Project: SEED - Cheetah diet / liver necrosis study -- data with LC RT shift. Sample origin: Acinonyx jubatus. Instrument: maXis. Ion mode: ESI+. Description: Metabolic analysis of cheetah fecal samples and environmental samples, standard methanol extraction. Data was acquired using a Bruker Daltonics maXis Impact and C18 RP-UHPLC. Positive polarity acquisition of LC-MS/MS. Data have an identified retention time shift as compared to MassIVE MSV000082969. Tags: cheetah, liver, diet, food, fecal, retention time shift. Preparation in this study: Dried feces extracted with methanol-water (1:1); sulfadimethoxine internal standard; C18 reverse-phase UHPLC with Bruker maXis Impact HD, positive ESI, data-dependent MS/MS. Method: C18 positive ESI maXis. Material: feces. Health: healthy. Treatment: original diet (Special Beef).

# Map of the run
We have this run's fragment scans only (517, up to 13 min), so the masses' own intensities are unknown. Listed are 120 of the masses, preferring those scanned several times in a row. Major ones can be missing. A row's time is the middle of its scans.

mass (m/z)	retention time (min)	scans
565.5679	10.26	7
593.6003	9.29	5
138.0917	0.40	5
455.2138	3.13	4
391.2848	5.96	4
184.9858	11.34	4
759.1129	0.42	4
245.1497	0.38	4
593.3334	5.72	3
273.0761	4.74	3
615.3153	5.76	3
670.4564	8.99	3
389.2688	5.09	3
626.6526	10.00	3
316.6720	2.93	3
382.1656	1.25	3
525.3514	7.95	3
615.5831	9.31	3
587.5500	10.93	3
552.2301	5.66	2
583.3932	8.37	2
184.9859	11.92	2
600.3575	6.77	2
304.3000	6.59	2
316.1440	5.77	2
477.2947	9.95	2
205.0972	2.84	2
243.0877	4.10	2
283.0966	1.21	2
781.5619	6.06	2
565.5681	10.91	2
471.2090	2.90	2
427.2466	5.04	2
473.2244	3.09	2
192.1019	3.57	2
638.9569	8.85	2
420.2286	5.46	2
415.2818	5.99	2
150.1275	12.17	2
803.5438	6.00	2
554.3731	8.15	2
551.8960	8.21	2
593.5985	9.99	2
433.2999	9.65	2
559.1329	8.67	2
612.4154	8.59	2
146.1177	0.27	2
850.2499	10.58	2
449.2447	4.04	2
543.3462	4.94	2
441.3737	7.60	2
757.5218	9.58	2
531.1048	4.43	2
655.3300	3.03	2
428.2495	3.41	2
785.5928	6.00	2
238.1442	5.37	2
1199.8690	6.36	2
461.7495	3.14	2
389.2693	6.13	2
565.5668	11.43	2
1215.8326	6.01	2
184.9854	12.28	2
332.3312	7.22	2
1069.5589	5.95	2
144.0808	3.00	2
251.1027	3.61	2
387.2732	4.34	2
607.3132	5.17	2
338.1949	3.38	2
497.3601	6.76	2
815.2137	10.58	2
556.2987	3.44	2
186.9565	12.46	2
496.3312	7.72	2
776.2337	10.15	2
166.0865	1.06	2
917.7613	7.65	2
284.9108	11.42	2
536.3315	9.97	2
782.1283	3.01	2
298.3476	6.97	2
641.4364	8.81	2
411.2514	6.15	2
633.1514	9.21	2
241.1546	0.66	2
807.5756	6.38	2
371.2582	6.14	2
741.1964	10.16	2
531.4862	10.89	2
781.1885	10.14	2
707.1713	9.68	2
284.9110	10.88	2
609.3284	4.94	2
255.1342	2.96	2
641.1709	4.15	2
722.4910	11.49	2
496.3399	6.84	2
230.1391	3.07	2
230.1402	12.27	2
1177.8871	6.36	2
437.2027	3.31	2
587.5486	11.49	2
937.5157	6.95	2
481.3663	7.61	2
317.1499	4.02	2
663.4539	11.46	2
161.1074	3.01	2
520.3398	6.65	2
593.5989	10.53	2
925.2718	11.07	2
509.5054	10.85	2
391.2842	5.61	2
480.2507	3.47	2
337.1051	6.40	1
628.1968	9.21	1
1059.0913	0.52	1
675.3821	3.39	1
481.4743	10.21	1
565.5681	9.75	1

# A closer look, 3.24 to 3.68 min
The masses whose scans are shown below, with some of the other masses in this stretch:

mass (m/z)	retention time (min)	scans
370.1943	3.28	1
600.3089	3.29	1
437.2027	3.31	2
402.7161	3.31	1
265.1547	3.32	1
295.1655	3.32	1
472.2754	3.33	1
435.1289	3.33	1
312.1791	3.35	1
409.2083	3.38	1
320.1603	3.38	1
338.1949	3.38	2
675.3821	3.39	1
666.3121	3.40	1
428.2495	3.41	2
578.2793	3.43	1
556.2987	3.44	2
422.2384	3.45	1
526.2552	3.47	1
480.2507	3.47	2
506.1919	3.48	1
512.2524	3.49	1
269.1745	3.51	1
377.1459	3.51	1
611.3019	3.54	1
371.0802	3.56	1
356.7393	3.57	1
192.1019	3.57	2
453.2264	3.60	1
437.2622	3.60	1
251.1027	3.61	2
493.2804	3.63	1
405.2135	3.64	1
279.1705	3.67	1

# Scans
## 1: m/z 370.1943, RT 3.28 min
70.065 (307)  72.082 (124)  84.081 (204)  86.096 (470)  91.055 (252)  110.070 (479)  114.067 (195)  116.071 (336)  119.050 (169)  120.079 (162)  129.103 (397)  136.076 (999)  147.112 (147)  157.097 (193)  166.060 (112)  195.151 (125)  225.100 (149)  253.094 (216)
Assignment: Low-mass fragments fit 136.076 C8H10NO+, 116.071 C5H10NO2+, 86.096 C5H12N+, 84.081 C5H10N+, 70.065 C4H8N+. Often a marker: 136.076 (tyrosine immonium), 84.081 (lysine or pipecolate immonium), 70.065 (proline immonium); isomers are possible. No formula scored well. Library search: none.

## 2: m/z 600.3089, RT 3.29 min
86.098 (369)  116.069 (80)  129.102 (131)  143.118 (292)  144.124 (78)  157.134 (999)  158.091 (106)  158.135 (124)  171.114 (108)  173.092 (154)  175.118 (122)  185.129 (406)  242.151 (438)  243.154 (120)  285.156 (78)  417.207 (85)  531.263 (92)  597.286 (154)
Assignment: Low-mass fragments fit 173.092 C7H13N2O3+, 157.134 C8H17N2O+, 143.118 C7H15N2O+, 129.102 C6H13N2O+. No formula scored well. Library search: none.

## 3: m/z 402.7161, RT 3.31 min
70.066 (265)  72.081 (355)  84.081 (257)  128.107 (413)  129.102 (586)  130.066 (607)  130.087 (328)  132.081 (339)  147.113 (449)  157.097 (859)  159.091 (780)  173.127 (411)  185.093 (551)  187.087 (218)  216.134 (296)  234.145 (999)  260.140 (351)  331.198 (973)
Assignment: Low-mass fragments fit 159.091 C10H11N2+, 147.113 C6H15N2O2+, 132.081 C9H10N+, 130.087 C6H12NO2+, 129.102 C6H13N2O+, 128.107 C7H14NO+, 84.081 C5H10N+, 72.081 C4H10N+, 70.066 C4H8N+. Often a marker: 159.091 (tryptophan immonium), 84.081 (lysine or pipecolate immonium), 70.066 (proline immonium); isomers are possible. No formula scored well. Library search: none.

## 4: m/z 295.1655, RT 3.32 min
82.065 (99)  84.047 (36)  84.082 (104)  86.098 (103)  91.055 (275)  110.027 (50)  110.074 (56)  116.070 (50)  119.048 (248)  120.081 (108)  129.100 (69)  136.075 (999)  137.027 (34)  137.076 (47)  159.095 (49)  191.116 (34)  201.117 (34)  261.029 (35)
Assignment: Ion C15H23N2O4+, likely [M+H]+ of C15H22N2O4; structure open. Class: Carboxylic acids and derivatives. This scan alone may not settle the call.
Assigned peaks: 136.075 = C8H10NO+; 120.081 = C8H10N+; 119.048 = C8H7O+; 116.070 = C5H10NO2+; 91.055 = C7H7+; 82.065 = C5H8N+
Possible structures for C15H22N2O4 [M+H]+ (probability): NCCCCC(NC(Cc1ccccc1)C(=O)O)C(=O)O, p=0.06; H-Tyr-Ile-OH, CCC(C)C(NC(=O)C(N)Cc1ccc(O)cc1)C(=O)O, p=0.04; H-Leu-Tyr-OH, CC(C)CC(N)C(=O)NC(Cc1ccc(O)cc1)C(=O)O, p=0.03; none of these, p=0.87

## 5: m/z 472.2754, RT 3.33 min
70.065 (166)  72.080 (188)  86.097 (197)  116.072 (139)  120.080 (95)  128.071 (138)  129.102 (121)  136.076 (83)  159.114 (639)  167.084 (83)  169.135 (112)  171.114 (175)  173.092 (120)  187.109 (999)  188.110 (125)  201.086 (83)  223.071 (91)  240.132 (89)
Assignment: Ion C21H38N5O7+, likely [M+H]+ of C21H37N5O7; structure open. This scan alone may not settle the call.
Assigned peaks: 223.071 = C10H11N2O4+; 187.109 = C8H15N2O3+; 173.092 = C7H13N2O3+; 159.114 = C7H15N2O2+; 136.076 = C8H10NO+; 129.102 = C6H13N2O+; 128.071 = C6H10NO2+; 116.072 = C5H10NO2+; 86.097 = C5H12N+; 72.080 = C4H10N+; 70.065 = C4H8N+

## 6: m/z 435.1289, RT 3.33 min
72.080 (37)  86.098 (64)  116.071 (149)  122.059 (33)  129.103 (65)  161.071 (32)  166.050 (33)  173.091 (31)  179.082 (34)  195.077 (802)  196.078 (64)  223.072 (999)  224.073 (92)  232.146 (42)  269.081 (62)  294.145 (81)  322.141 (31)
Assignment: Ion formula C21H23O10+; adduct and structure open. This scan alone may not settle the call. Much of the strong signal is not assigned to this ion.

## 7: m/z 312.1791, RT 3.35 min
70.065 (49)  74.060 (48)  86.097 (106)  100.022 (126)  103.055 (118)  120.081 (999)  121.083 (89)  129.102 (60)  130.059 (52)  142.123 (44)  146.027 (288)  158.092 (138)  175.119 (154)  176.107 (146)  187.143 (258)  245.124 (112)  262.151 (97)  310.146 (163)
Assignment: Low-mass fragments fit 129.102 C6H13N2O+, 120.081 C8H10N+, 103.055 C8H7+, 86.097 C5H12N+. Often a marker: 120.081 (phenylalanine immonium); isomers are possible. No formula scored well. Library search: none.

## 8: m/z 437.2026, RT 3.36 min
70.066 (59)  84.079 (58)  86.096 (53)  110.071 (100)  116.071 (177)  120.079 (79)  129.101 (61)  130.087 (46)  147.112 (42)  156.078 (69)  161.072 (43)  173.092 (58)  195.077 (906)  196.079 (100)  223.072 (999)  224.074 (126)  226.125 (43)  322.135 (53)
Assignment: Ion formula probably C20H29N4O7+.
Assigned peaks: 223.072 = C10H11N2O4+; 195.077 = C9H11N2O3+; 173.092 = C7H13N2O3+; 161.072 = C9H9N2O+; 156.078 = C6H10N3O2+; 130.087 = C6H12NO2+; 129.101 = C6H13N2O+; 116.071 = C5H10NO2+; 110.071 = C5H8N3+; 86.096 = C5H12N+

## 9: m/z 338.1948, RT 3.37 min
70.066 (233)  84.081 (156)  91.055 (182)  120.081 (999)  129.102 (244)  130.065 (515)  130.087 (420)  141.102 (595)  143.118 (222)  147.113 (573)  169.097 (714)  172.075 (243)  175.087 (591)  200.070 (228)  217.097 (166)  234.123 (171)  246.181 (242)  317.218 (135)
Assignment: Low-mass fragments fit 147.113 C6H15N2O2+, 143.118 C7H15N2O+, 141.102 C7H13N2O+, 130.087 C6H12NO2+, 130.065 C9H8N+, 129.102 C6H13N2O+, 120.081 C8H10N+, 84.081 C5H10N+, 70.066 C4H8N+. Often a marker: 130.065 (indole methylene), 120.081 (phenylalanine immonium), 84.081 (lysine or pipecolate immonium); isomers are possible. No formula scored well. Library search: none.

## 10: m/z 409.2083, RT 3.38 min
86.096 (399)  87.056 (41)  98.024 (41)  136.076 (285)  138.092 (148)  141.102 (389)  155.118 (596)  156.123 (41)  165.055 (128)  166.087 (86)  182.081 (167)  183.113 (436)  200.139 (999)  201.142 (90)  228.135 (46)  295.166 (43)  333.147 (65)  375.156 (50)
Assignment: [M+H]+ of C19H28N4O6; a weak lead is Asn-Leu-Tyr, CC(C)CC(NC(=O)C(N)CC(N)=O)C(=O)NC(Cc1ccc(O)cc1)C(=O)O or something close to it. Class: Polypeptides.
Assigned peaks: 295.166 = C15H23N2O4+; 228.135 = C10H18N3O3+; 200.139 = C9H18N3O2+; 183.113 = C9H15N2O2+; 182.081 = C9H12NO3+; 166.087 = C9H12NO2+; 165.055 = C9H9O3+; 155.118 = C8H15N2O+; 141.102 = C7H13N2O+; 138.092 = C8H12NO+; 136.076 = C8H10NO+; 98.024 = C4H4NO2+; 87.056 = C3H7N2O+; 86.096 = C5H12N+
Possible structures for C19H28N4O6 [M+H]+ (probability): Asn-Leu-Tyr, CC(C)CC(NC(=O)C(N)CC(N)=O)C(=O)NC(Cc1ccc(O)cc1)C(=O)O, p=0.42; Asn-Ile-Tyr, CCC(C)C(NC(=O)C(N)CC(N)=O)C(=O)NC(Cc1ccc(O)cc1)C(=O)O, p=0.10; none of these, p=0.48

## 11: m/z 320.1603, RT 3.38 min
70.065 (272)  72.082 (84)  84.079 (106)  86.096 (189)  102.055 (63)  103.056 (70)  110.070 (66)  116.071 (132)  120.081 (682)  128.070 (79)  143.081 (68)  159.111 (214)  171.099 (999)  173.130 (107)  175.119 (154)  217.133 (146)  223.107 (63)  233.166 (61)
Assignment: Ion formula C16H22N3O4+; adduct and structure open.

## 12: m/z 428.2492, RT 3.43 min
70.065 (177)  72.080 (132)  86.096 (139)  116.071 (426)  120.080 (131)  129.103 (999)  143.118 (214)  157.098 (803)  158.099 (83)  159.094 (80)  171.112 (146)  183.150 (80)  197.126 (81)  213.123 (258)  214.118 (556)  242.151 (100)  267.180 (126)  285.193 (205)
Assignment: [M+H]+ of C19H33N5O6; a weak lead is CC(C)C(NC(=O)CN)C(=O)NCC(=O)NC(C(=O)N1CCCC1C(=O)O)C(C)C or something close to it. Class: Polypeptides.
Assigned peaks: 285.193 = C13H25N4O3+; 267.180 = C12H27O6+; 242.151 = C11H20N3O3+; 214.118 = C9H16N3O3+; 183.150 = C10H19N2O+; 157.098 = C7H13N2O2+; 143.118 = C7H15N2O+; 129.103 = C6H13N2O+; 120.080 = C8H10N+; 116.071 = C5H10NO2+; 86.096 = C5H12N+; 72.080 = C4H10N+; 70.065 = C4H8N+

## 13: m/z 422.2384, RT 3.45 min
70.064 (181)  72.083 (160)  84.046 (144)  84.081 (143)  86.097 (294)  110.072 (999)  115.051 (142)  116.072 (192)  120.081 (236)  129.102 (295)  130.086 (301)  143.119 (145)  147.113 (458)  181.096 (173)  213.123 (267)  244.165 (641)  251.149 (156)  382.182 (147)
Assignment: Low-mass fragments fit 147.113 C6H15N2O2+, 129.102 C6H13N2O+, 120.081 C8H10N+, 110.072 C5H8N3+, 86.097 C5H12N+, 84.081 C5H10N+. Often a marker: 120.081 (phenylalanine immonium), 110.072 (histidine immonium), 86.097 (leucine or isoleucine immonium); isomers are possible. No formula scored well. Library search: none.

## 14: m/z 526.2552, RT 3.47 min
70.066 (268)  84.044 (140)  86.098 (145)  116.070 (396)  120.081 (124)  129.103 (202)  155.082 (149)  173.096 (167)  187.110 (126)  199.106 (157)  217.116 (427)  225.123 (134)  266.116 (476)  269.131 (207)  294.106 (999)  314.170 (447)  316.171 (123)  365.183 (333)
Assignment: Low-mass fragments fit 155.082 C7H11N2O2+, 129.103 C6H13N2O+, 120.081 C8H10N+, 116.070 C5H10NO2+, 84.044 C4H6NO+, 70.066 C4H8N+. Often a marker: 70.066 (proline immonium); isomers are possible. No formula scored well. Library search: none.

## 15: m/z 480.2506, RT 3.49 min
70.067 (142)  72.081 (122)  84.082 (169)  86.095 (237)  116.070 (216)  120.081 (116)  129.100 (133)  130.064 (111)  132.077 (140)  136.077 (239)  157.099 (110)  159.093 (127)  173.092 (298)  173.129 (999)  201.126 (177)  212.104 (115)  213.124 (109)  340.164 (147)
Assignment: Low-mass fragments fit 173.129 C8H17N2O2+, 173.092 C7H13N2O3+, 120.081 C8H10N+, 116.070 C5H10NO2+, 72.081 C4H10N+. No formula scored well. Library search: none.

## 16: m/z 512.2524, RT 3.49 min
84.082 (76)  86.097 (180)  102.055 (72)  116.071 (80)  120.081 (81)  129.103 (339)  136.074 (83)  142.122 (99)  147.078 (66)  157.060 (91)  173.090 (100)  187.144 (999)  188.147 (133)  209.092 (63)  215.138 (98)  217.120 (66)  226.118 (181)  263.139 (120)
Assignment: Low-mass fragments fit 157.060 C6H9N2O3+, 129.103 C6H13N2O+, 120.081 C8H10N+, 116.071 C5H10NO2+, 102.055 C4H8NO2+. No formula scored well. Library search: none.

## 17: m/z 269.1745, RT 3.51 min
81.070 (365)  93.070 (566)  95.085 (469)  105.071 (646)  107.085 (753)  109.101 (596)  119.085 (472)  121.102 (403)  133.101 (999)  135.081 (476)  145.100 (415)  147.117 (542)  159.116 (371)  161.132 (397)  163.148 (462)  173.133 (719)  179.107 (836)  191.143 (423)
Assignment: Low-mass fragments fit 163.148 C12H19+, 161.132 C12H17+, 147.117 C11H15+, 135.081 C9H11O+, 133.101 C10H13+, 119.085 C9H11+, 109.101 C8H13+, 107.085 C8H11+, 93.070 C7H9+, 81.070 C6H9+. No formula scored well. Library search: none.

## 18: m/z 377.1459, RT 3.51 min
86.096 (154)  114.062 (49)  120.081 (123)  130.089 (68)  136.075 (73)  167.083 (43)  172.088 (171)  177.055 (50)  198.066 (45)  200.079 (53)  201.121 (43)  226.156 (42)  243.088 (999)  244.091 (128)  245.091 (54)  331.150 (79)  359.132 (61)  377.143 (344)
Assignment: [M+H]+ of C17H20N4O6; best candidate, uncertain: Riboflavin, Cc1cc2nc3c(=O)[nH]c(=O)nc-3n(CC(O)C(O)C(O)CO)c2cc1C. Class: Pteridines and derivatives.
Assigned peaks: 377.143 = precursor; 243.088 = C12H11N4O2+; 198.066 = C11H8N3O+; 177.055 = C10H9O3+; 172.088 = C10H10N3+; 120.081 = C8H10N+; 86.096 = C5H12N+
Possible structures for C17H20N4O6 [M+H]+ (probability): Riboflavin, Cc1cc2nc3c(=O)[nH]c(=O)nc-3n(CC(O)C(O)C(O)CO)c2cc1C, p=0.58; Cc1ccc2c(nc3c(=O)[nH]c(=O)nc-3n2CC(O)C(O)C(O)CO)c1C, p=0.08; none of these, p=0.34

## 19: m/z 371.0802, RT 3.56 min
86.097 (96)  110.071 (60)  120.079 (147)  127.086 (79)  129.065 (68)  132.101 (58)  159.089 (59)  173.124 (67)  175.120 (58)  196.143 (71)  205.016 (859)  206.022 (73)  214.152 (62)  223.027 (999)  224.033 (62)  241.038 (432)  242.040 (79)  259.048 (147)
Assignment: Ion formula probably C19H16ClN2O4+. This scan alone may not settle the call.
Assigned peaks: 241.038 = C10H10ClN2O3+; 223.027 = C10H8ClN2O2+; 205.016 = C10H6ClN2O+

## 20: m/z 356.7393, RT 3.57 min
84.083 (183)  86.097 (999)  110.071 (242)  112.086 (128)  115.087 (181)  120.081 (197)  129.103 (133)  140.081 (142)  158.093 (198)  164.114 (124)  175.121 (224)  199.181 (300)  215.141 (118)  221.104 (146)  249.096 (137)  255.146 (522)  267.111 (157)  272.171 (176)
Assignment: Low-mass fragments fit 129.103 C6H13N2O+, 120.081 C8H10N+, 115.087 C5H11N2O+, 110.071 C5H8N3+, 86.097 C5H12N+. Often a marker: 120.081 (phenylalanine immonium), 110.071 (histidine immonium), 86.097 (leucine or isoleucine immonium); isomers are possible. No formula scored well. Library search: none.

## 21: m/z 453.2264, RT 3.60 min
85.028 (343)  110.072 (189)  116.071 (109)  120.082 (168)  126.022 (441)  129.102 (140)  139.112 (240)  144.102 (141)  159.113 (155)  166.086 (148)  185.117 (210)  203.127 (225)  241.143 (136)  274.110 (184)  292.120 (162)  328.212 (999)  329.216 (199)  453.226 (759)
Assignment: Ion C19H37N2O8S+, likely [M+H]+ of C19H36N2O8S; structure open.
Assigned peaks: 453.226 = precursor; 328.212 = C17H30NO5+; 274.110 = C12H20NO4S+; 241.143 = C13H21O4+; 203.127 = C10H19O4+; 185.117 = C10H17O3+; 166.086 = C9H12NO2+; 159.113 = C7H15N2O2+; 144.102 = C7H14NO2+; 139.112 = C9H15O+; 129.102 = C6H13N2O+; 126.022 = C2H8NO3S+; 120.082 = C8H10N+; 116.071 = C5H10NO2+; 85.028 = C4H5O2+
Possible structures for C19H36N2O8S [M+H]+ (probability): C[N+](C)(C)CC(CC(=O)[O-])OC(=O)CCCCCCCCC(=O)NCCS(=O)(=O)O (in silico), p=0.21; none of these, p=0.79

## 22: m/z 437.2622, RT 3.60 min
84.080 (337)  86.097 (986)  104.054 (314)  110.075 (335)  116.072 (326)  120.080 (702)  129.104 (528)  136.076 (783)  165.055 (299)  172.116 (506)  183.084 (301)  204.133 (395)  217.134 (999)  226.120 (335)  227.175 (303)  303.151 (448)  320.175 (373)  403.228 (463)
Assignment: Low-mass fragments fit 136.076 C8H10NO+, 86.097 C5H12N+. Often a marker: 136.076 (tyrosine immonium), 86.097 (leucine or isoleucine immonium); isomers are possible. No formula scored well. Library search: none.

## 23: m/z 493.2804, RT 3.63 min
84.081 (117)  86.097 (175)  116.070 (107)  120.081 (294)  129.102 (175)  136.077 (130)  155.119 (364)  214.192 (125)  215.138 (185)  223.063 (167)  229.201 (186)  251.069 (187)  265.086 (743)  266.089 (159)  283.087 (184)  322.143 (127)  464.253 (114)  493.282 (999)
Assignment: [M+H]+ of C28H36N4O4; a weak lead is O=C1C2c3cc(ccc3OC2c2ccc(O)cc2)C2CC(O)=NCCCN1CCCCNCCCN2 or something close to it. This scan alone may not settle the call.
Assigned peaks: 493.282 = precursor; 322.143 = C20H20NO3+; 265.086 = C17H13O3+; 251.069 = C14H9N3O2+•; 223.063 = C14H9NO2+•; 214.192 = C11H24N3O+; 136.077 = C8H10NO+; 129.102 = C6H13N2O+; 120.081 = C8H10N+; 116.070 = C5H10NO2+; 86.097 = C5H12N+; 84.081 = C5H10N+
Possible structures for C28H36N4O4 [M+H]+ (probability): O=C1C2c3cc(ccc3OC2c2ccc(O)cc2)C2CC(O)=NCCCN1CCCCNCCCN2, p=0.28; O=C1CC2NCCCNCCCCN(CCCN1)C(=O)C=Cc1ccc(O)c(c1)Oc1ccc2cc1, p=0.10; O=C1CC2NCCCNCCCCN(CCCN1)C(=O)C1c3c(cccc32)OC1c1ccc(O)cc1, p=0.09; O=C1CC2NCCCCNCCCN(CCCN1)C(=O)C1c3cc2ccc3OC1c1ccc(O)cc1, p=0.05; none of these, p=0.48

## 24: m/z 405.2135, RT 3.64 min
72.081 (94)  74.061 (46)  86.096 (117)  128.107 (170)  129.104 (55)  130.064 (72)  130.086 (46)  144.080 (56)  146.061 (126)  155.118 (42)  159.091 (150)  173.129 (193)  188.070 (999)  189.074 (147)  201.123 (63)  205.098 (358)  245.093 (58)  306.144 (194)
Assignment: [M+H]+ of C20H28N4O5; probably CC(C)C(N)C(=O)NC(C(=O)NC(Cc1c[nH]c2ccccc12)C(=O)O)C(C)O or a near isomer. Class: Polypeptides.
Assigned peaks: 245.093 = C13H13N2O3+; 205.098 = C11H13N2O2+; 201.123 = C9H17N2O3+; 188.070 = C11H10NO2+; 173.129 = C8H17N2O2+; 155.118 = C8H15N2O+; 146.061 = C9H8NO+; 144.080 = C10H10N+; 130.086 = C6H12NO2+; 130.064 = C9H8N+; 128.107 = C7H14NO+; 86.096 = C5H12N+; 72.081 = C4H10N+

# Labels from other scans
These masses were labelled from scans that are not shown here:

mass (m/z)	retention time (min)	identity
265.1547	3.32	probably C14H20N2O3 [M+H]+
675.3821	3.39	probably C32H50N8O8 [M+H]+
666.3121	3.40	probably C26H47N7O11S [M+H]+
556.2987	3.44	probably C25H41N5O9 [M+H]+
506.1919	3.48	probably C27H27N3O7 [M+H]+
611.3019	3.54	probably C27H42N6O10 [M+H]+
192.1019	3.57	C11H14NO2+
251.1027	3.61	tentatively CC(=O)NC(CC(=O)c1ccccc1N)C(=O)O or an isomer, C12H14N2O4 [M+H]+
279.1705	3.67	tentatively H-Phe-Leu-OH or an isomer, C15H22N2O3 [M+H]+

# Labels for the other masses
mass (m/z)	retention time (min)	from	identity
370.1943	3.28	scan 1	unknown
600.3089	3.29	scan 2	unknown
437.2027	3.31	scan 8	tentatively C20H29N4O7+
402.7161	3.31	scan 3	unknown
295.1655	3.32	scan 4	probably C15H22N2O4 [M+H]+
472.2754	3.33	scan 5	probably C21H37N5O7 [M+H]+
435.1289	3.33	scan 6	probably C21H23O10+ (the spectrum may be mixed)
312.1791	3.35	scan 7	unknown
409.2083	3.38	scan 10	tentatively Asn-Leu-Tyr or an isomer, C19H28N4O6 [M+H]+
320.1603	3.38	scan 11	probably C16H22N3O4+
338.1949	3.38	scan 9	unknown
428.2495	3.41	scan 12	tentatively CC(C)C(NC(=O)CN)C(=O)NCC(=O)NC(C(=O)N1CCCC1C(=O)O)C(C)C or an isomer, C19H33N5O6 [M+H]+
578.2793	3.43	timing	probably [M+Na]+ of the molecule that gives 556.2987 (C25H41N5O9)
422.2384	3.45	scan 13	unknown
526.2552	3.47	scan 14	unknown
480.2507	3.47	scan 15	unknown
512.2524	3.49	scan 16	unknown
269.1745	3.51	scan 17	unknown
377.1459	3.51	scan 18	tentatively Riboflavin, C17H20N4O6 [M+H]+
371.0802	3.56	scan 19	tentatively C19H16ClN2O4+
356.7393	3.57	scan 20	unknown
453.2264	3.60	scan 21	probably C19H36N2O8S [M+H]+
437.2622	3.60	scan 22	unknown
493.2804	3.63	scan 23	tentatively O=C1C2c3cc(ccc3OC2c2ccc(O)cc2)C2CC(O)=NCCCN1CCCCNCCCN2 or an isomer, C28H36N4O4 [M+H]+
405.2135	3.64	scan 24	likely CC(C)C(N)C(=O)NC(C(=O)NC(Cc1c[nH]c2ccccc12)C(=O)O)C(C)O or an isomer, C20H28N4O5 [M+H]+

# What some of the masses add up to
- At 3.44 min, 2 masses probably come from one molecule, C25H41N5O9: 556.2987 [M+H]+ and 578.2793 [M+Na]+.